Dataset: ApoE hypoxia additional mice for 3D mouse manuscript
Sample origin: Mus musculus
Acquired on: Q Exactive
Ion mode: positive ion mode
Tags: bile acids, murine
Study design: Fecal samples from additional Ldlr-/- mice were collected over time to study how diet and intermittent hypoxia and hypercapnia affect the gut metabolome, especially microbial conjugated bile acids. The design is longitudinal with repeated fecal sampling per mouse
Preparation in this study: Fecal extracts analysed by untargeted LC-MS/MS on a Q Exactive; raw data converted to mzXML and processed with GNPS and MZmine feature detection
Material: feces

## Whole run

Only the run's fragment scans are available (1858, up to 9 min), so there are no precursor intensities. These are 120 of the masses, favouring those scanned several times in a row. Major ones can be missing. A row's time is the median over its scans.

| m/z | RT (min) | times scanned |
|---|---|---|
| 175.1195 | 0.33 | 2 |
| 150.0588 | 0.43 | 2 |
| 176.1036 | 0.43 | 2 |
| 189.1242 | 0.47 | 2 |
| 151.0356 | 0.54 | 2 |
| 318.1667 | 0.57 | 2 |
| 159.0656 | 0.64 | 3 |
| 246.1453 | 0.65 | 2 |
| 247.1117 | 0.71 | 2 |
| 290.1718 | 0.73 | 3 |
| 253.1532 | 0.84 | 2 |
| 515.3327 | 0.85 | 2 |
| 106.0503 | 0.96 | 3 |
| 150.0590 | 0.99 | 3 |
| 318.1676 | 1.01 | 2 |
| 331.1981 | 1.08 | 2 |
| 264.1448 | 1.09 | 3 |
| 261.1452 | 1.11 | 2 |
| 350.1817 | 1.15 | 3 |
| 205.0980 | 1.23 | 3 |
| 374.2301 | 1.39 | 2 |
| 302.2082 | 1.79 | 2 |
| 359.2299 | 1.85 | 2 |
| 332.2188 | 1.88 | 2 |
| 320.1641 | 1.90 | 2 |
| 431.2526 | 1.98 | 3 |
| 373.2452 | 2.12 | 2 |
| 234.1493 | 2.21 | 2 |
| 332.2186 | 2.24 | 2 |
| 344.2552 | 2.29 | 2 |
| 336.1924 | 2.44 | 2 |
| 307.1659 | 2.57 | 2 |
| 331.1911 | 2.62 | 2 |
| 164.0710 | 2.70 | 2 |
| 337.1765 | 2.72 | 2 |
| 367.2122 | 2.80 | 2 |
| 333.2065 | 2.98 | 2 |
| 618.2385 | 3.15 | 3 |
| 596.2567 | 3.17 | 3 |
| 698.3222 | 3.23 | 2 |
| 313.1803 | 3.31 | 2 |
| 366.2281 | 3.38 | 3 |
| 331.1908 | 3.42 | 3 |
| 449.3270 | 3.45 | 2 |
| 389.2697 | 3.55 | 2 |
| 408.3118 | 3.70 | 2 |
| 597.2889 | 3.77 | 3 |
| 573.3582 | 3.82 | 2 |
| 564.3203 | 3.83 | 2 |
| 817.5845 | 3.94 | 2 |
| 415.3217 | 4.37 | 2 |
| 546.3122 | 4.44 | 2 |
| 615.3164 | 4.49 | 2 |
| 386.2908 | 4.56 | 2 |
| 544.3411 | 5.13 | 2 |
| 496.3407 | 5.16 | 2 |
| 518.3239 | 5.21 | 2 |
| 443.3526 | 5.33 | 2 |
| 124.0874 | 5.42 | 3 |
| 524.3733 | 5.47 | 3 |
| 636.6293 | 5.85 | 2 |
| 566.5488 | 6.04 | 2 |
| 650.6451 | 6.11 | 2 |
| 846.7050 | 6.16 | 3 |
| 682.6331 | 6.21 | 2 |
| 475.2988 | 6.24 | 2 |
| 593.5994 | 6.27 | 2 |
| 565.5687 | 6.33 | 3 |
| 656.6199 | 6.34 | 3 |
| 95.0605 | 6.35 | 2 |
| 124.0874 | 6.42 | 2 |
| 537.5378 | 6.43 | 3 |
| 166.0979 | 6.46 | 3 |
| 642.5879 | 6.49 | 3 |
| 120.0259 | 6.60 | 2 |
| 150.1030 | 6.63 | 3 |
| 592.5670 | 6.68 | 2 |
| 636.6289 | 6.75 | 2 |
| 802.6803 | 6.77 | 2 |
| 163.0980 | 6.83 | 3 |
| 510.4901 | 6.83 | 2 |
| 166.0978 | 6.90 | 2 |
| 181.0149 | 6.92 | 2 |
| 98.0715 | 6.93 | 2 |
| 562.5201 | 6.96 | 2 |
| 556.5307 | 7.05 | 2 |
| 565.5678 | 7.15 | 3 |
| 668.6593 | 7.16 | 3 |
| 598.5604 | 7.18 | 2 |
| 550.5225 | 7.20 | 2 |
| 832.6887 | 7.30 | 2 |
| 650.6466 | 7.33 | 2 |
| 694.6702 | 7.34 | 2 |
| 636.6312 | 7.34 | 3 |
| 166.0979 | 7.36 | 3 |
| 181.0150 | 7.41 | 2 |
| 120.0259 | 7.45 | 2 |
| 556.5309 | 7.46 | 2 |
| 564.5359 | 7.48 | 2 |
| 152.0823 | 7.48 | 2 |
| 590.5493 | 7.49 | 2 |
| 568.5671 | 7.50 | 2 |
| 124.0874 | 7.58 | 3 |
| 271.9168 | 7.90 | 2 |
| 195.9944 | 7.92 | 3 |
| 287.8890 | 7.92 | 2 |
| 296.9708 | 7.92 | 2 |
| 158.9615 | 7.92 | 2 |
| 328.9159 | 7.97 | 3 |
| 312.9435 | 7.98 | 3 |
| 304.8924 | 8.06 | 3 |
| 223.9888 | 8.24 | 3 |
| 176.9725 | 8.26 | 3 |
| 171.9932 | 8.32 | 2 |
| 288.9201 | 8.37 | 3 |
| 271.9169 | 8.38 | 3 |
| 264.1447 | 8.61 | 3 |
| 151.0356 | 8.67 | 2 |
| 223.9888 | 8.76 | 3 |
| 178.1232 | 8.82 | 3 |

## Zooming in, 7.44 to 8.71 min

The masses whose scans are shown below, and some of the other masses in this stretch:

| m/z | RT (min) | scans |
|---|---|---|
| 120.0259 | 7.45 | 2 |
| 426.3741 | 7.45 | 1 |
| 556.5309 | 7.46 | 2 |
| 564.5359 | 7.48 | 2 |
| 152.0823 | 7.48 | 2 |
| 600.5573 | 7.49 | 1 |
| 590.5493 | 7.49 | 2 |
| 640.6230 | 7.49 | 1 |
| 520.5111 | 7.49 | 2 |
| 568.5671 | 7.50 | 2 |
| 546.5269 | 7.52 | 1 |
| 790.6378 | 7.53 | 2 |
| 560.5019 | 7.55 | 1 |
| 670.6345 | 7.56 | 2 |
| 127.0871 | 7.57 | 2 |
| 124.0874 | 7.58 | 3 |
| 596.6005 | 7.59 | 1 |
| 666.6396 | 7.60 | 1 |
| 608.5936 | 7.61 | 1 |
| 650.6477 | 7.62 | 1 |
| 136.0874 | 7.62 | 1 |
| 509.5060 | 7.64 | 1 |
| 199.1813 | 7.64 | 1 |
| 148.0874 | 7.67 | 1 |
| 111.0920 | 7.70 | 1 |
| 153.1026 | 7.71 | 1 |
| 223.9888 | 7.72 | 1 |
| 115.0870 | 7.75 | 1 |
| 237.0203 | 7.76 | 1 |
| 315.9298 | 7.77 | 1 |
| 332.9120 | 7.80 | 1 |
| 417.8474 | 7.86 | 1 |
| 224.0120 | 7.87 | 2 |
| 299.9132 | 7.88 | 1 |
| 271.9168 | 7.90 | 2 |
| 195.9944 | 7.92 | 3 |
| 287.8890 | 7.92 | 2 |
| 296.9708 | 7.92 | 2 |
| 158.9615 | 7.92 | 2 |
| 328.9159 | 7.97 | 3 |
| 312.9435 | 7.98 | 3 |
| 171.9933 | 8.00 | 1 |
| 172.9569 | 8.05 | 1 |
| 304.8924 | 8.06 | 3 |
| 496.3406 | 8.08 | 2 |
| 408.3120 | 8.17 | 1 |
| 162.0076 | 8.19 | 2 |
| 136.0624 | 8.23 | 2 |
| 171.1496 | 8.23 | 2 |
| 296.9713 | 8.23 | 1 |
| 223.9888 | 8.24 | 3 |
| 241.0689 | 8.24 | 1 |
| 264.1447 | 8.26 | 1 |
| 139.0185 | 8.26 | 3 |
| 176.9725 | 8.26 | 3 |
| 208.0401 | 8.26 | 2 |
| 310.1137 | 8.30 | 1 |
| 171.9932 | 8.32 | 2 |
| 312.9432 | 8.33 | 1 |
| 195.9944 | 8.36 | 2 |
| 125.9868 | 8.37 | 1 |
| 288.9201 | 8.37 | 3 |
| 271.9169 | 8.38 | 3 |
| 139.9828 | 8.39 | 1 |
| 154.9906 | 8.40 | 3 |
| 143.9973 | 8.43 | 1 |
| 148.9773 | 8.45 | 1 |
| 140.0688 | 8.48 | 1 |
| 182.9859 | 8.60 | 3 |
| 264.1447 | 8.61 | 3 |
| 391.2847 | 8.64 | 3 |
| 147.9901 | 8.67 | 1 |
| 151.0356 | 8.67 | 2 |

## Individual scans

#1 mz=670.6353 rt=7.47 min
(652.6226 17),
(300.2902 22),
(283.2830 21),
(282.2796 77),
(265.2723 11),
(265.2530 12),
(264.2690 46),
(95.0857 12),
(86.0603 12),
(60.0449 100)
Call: Assigned ions: 300.2902 C18H38NO2+, 282.2796 C18H36NO+, 264.2690 C18H34N+, 60.0449 C2H6NO+. Composition C41H84NO5+; not identified further. Confidence 0.99. Class: Sphingolipids.

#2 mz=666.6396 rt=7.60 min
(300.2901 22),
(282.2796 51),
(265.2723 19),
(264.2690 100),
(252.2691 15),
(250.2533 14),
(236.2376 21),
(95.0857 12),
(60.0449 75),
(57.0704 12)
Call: Assigned ions: 264.2690 C18H34N+, 60.0449 C2H6NO+. Likely formula C42H83NO4 ([M+H]+, ion C42H84NO4+). Confidence 0.99.

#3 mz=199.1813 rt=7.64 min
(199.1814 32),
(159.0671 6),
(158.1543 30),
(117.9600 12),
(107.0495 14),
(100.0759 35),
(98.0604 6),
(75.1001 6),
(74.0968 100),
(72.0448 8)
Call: Likely formula C11H22N2O ([M+H]+, ion C11H23N2O+). Confidence 0.84. Class: Organic carbonic acids and derivatives.
Ranked candidates for C11H22N2O [M+H]+: 3-cyclohexyl-1,1-diethylurea, CCN(CC)C(=O)NC1CCCCC1, p=0.36; 1,1-diethyl-3-(1-methylcyclopentyl)urea, CCN(CC)C(=O)NC1(C)CCCC1, p=0.04; something else, p=0.60

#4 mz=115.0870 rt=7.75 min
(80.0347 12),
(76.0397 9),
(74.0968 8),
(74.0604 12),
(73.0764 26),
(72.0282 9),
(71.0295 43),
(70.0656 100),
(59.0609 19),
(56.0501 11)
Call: Neutral losses: C2H2O to 73.0764, CH3NO to 70.0656. Assigned product ions: 74.0604 C3H8NO+, 73.0764 C3H9N2+, 70.0656 C4H8N+, 59.0609 C2H7N2+, 56.0501 C3H6N+. Likely formula C5H10N2O ([M+H]+, ion C5H11N2O+). Confidence 0.87.

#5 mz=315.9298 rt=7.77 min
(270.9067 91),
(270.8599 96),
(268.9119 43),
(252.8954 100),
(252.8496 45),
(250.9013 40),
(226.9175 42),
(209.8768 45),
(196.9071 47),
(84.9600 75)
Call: Reads as inorganic or metal-containing ion. Confidence 0.80.

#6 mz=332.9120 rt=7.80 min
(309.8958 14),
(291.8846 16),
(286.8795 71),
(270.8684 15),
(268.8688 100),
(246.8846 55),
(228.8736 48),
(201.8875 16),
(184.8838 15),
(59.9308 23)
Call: Reads as inorganic or metal-containing ion. Confidence 0.80.

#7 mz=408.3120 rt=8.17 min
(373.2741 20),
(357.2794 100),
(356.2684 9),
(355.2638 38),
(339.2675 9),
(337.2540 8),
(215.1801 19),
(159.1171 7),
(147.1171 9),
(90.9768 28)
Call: Neutral losses: H2O + NH3 to 373.2741. Fragment formulas: 373.2741 C24H37O3+, 355.2638 C24H35O2+, 337.2540 C24H33O+, 215.1801 C16H23+, 159.1171 C12H15+, 147.1171 C11H15+. Composition C24H42NO4+; not identified further.

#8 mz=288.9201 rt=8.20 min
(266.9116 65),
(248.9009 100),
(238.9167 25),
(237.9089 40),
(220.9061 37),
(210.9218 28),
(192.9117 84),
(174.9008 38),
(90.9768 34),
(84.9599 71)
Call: Reads as inorganic or metal-containing ion. Confidence 0.80.

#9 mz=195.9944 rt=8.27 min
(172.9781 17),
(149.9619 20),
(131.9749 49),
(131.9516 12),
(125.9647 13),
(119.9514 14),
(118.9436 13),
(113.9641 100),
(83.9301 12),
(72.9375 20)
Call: Reads as inorganic or metal-containing ion. Confidence 0.80.

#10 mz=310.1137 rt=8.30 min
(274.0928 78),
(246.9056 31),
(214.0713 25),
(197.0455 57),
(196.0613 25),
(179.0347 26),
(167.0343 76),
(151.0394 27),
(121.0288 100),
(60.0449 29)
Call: Neutral losses: 2 H2O to 274.0928. Fragments: 274.0928 C11H16NO7+, 121.0288 C7H5O2+. Likely N-acetylneuraminate, CC(=O)NC1C(O)CC(O)(C(=O)O)OC1C(O)C(O)CO or a close isomer (C11H19NO9, [M+H]+). Confidence 0.85. Class: Organooxygen compounds.
Ranked candidates for C11H19NO9 [M+H]+: N-acetylneuraminate, CC(=O)NC1C(O)CC(O)(C(=O)O)OC1C(O)C(O)CO, p=0.50; Aceneuramic acid, CC(=O)NC(C(O)CC(=O)C(=O)O)C(O)C(O)C(O)CO, p=0.06; CC(=O)NC1C(O)CC(O)(C(=O)O)OC(CO)C(O)C1O, p=0.05; something else, p=0.39

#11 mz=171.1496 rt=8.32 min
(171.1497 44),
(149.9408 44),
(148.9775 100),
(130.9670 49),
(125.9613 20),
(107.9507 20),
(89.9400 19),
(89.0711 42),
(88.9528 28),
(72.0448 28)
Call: Peaks explained: 89.0711 C3H9N2O+, 72.0448 C3H6NO+. Tentative composition C9H19N2O+. Much of the strong signal is not assigned to this ion.

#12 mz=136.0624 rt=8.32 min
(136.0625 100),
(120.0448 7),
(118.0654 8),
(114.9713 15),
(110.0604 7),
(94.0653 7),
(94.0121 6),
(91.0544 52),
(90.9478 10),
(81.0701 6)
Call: Tentative composition C5H6N5+.

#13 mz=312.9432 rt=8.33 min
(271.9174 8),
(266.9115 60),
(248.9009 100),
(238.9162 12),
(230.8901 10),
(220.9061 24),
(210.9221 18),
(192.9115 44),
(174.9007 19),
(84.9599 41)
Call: Reads as inorganic or metal-containing ion. Confidence 0.80.

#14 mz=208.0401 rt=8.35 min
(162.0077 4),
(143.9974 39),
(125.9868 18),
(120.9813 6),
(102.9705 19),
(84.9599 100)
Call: Probably not a sample metabolite as such: calcium adduct ion, CaC7H10N3O2+. Confidence 0.80.

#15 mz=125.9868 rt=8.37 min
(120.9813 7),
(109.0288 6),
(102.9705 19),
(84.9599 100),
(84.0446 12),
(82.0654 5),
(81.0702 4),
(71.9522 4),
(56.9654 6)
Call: Probably not a sample metabolite as such: calcium adduct ion, CaC3H4NO2+. Confidence 0.65.

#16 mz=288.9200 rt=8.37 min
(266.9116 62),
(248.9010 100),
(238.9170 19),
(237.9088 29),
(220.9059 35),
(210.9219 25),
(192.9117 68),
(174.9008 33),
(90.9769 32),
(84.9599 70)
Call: Reads as inorganic or metal-containing ion. Confidence 0.80.

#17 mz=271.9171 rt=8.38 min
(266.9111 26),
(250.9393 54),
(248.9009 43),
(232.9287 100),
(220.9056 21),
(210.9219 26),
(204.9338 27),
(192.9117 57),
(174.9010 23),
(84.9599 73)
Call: Reads as inorganic or metal-containing ion. Confidence 0.80.

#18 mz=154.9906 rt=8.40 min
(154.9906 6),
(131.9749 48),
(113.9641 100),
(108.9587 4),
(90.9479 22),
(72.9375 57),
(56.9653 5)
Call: Reads as inorganic or metal-containing ion. Confidence 0.80.

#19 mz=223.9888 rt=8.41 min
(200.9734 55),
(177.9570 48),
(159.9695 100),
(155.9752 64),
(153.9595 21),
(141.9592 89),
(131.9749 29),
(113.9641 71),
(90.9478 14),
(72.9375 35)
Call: Reads as inorganic or metal-containing ion. Confidence 0.80.

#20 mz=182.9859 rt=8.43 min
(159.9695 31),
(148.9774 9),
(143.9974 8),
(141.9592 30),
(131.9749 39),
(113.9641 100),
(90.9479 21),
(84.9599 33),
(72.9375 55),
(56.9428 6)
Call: Reads as inorganic or metal-containing ion. Confidence 0.80.

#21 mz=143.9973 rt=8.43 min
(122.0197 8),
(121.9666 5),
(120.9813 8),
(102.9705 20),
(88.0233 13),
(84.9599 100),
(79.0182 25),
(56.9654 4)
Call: Reads as inorganic or metal-containing ion. This scan alone may not settle the call. Confidence 0.75.

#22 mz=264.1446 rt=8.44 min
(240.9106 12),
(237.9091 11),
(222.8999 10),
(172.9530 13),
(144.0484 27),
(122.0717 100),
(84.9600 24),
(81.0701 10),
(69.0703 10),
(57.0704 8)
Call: Low-mass fragments fit 122.0717 C6H8N3+, 81.0701 C6H9+, 69.0703 C5H9+, 57.0704 C4H9+. Formula: undetermined. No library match.

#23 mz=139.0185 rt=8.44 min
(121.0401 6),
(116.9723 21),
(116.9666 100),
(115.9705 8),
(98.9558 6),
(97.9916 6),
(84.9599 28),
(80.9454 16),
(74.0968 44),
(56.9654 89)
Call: Probably not a sample metabolite as such: calcium adduct ion, CaC4H7N2O+. Confidence 0.55.

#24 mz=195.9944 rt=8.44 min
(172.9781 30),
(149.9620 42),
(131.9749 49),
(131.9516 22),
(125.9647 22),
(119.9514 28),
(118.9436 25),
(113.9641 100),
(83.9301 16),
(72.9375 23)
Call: Reads as inorganic or metal-containing ion. Confidence 0.80.

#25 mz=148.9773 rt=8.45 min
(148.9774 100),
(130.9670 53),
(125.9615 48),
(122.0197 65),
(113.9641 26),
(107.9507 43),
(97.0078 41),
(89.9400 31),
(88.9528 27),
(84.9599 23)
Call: Probably not a sample metabolite as such: iron adduct ion, FeC2H7NO3+. Confidence 0.97.

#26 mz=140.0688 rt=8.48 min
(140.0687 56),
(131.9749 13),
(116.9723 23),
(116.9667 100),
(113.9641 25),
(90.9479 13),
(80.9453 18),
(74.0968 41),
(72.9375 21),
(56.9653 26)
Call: Formula: undetermined. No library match.

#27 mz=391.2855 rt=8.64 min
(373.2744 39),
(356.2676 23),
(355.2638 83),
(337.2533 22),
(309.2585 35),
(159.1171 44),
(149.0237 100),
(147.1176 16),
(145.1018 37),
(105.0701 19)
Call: Neutral losses: H2O to 373.2744, 2 H2O to 355.2638, 3 H2O to 337.2533. Peaks explained: 373.2744 C24H37O3+, 355.2638 C24H35O2+, 309.2585 C23H33+, 159.1171 C12H15+, 149.0237 C8H5O3+, 145.1018 C11H13+. Likely 12-Ketolithocholic acid, CC(CCC(=O)O)C1CCC2C3CCC4CC(O)CCC4(C)C3CC(=O)C12C or a close isomer (C24H38O4, [M+H]+). Confidence 0.74. Class: Steroids and steroid derivatives.
Ranked candidates for C24H38O4 [M+H]+: 12-Ketolithocholic acid, CC(CCC(=O)O)C1CCC2C3CCC4CC(O)CCC4(C)C3CC(=O)C12C, p=0.22; 3beta-Hydroxy-11-oxo-5beta-cholan-24-oic Acid, CC(CCC(=O)O)C1CCC2C3CCC4CC(O)CCC4(C)C3C(=O)CC12C, p=0.12; 3alpha,7beta-Dihydroxy-5beta-chol-22-en-24-oic Acid, CC(C=CC(=O)O)C1CCC2C3C(O)CC4CC(O)CCC4(C)C3CCC12C, p=0.06; 7beta-Hydroxy-12-oxo-5beta-cholan-24-oic Acid, CC(CCC(=O)O)C1CCC2C3C(O)CC4CCCCC4(C)C3CC(=O)C12C, p=0.05; something else, p=0.55

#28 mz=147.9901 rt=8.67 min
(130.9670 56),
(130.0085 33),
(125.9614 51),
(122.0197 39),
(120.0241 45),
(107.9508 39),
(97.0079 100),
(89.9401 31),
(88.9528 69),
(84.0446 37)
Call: Formula: undetermined. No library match.

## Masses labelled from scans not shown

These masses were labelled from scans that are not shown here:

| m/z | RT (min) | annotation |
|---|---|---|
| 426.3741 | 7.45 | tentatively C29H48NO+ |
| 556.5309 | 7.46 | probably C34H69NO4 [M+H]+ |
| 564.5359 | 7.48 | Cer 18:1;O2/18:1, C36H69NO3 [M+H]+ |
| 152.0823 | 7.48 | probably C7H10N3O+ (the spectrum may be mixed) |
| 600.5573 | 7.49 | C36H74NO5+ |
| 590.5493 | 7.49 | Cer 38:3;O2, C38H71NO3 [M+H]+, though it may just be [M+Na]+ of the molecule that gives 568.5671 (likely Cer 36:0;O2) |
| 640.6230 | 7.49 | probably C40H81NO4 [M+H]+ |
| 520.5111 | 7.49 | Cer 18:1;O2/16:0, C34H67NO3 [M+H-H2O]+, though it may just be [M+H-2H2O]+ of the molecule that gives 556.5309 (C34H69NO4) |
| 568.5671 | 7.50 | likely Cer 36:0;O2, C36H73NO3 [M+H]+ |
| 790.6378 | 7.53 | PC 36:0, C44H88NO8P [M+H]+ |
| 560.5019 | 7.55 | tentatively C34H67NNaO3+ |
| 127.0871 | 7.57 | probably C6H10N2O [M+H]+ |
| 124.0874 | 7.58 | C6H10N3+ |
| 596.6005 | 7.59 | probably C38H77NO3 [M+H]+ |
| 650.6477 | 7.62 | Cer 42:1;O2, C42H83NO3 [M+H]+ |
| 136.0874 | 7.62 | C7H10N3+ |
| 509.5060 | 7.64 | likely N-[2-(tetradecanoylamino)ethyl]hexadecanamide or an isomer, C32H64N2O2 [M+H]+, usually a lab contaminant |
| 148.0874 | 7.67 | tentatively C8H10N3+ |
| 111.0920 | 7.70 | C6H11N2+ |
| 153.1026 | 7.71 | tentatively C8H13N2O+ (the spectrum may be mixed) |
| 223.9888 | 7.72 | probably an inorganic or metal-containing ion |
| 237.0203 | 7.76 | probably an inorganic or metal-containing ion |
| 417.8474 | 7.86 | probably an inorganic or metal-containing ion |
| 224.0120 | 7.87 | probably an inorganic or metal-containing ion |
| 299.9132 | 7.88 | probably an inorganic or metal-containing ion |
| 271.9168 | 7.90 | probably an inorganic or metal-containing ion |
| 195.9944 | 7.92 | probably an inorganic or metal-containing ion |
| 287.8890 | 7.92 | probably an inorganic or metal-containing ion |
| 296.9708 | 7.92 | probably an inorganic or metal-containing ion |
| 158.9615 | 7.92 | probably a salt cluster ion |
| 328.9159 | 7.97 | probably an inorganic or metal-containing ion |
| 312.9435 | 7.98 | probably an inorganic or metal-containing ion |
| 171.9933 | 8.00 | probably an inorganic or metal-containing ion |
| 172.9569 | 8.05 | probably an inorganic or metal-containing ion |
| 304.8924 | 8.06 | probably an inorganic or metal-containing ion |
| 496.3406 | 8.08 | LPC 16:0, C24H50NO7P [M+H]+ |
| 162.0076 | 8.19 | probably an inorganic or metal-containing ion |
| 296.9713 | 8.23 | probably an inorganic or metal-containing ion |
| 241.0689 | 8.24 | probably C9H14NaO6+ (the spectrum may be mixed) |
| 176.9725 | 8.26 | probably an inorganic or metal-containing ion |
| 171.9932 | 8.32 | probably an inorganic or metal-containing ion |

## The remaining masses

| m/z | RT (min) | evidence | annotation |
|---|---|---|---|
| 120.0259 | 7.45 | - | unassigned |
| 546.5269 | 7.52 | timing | probably [M+H-H2O]+ of the molecule that gives 564.5359 (Cer 18:1;O2/18:1) |
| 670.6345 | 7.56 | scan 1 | C41H84NO5+ |
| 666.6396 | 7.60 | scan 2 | probably C42H83NO4 [M+H]+ |
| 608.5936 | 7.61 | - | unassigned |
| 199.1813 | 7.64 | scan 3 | probably C11H22N2O [M+H]+ |
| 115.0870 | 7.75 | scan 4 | probably C5H10N2O [M+H]+ |
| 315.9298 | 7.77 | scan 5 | probably an inorganic or metal-containing ion |
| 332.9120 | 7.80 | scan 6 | probably an inorganic or metal-containing ion |
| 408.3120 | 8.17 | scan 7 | probably C24H42NO4+ |
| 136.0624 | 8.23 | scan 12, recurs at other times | tentatively C5H6N5+ (perhaps background, or a peak's tail) |
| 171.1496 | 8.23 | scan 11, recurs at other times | tentatively C9H19N2O+ (the spectrum may be mixed) (perhaps background, or a peak's tail) |
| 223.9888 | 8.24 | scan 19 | probably an inorganic or metal-containing ion |
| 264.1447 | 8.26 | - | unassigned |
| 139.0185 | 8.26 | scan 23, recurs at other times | probably a calcium adduct ion (perhaps background, or a peak's tail) |
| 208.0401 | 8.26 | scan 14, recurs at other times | probably a calcium adduct ion (perhaps background, or a peak's tail) |
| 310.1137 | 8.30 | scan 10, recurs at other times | likely N-acetylneuraminate or an isomer, C11H19NO9 [M+H]+ (perhaps background, or a peak's tail) |
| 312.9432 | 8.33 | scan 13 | probably an inorganic or metal-containing ion |
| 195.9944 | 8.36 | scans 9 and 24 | probably an inorganic or metal-containing ion |
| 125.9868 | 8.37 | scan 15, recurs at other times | probably a calcium adduct ion (perhaps background, or a peak's tail) |
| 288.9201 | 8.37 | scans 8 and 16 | probably an inorganic or metal-containing ion |
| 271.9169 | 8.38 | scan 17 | probably an inorganic or metal-containing ion |
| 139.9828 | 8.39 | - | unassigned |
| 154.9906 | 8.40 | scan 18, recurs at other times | probably an inorganic or metal-containing ion (perhaps background, or a peak's tail) |
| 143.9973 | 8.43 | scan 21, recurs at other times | probably an inorganic or metal-containing ion (perhaps background, or a peak's tail) |
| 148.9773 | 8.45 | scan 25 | probably an iron adduct ion |
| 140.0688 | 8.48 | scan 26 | unassigned |
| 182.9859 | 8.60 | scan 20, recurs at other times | probably an inorganic or metal-containing ion (perhaps background, or a peak's tail) |
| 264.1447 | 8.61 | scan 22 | unassigned |
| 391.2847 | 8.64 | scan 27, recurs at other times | likely 12-Ketolithocholic acid or an isomer, C24H38O4 [M+H]+ (perhaps background, or a peak's tail) |
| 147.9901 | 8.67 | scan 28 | unassigned |
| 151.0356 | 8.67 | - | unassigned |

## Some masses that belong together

- At 7.48 min, 2 masses probably come from one molecule, Cer 18:1;O2/18:1 (C36H69NO3): 564.5359 [M+H]+ and 546.5269 [M+H-H2O]+.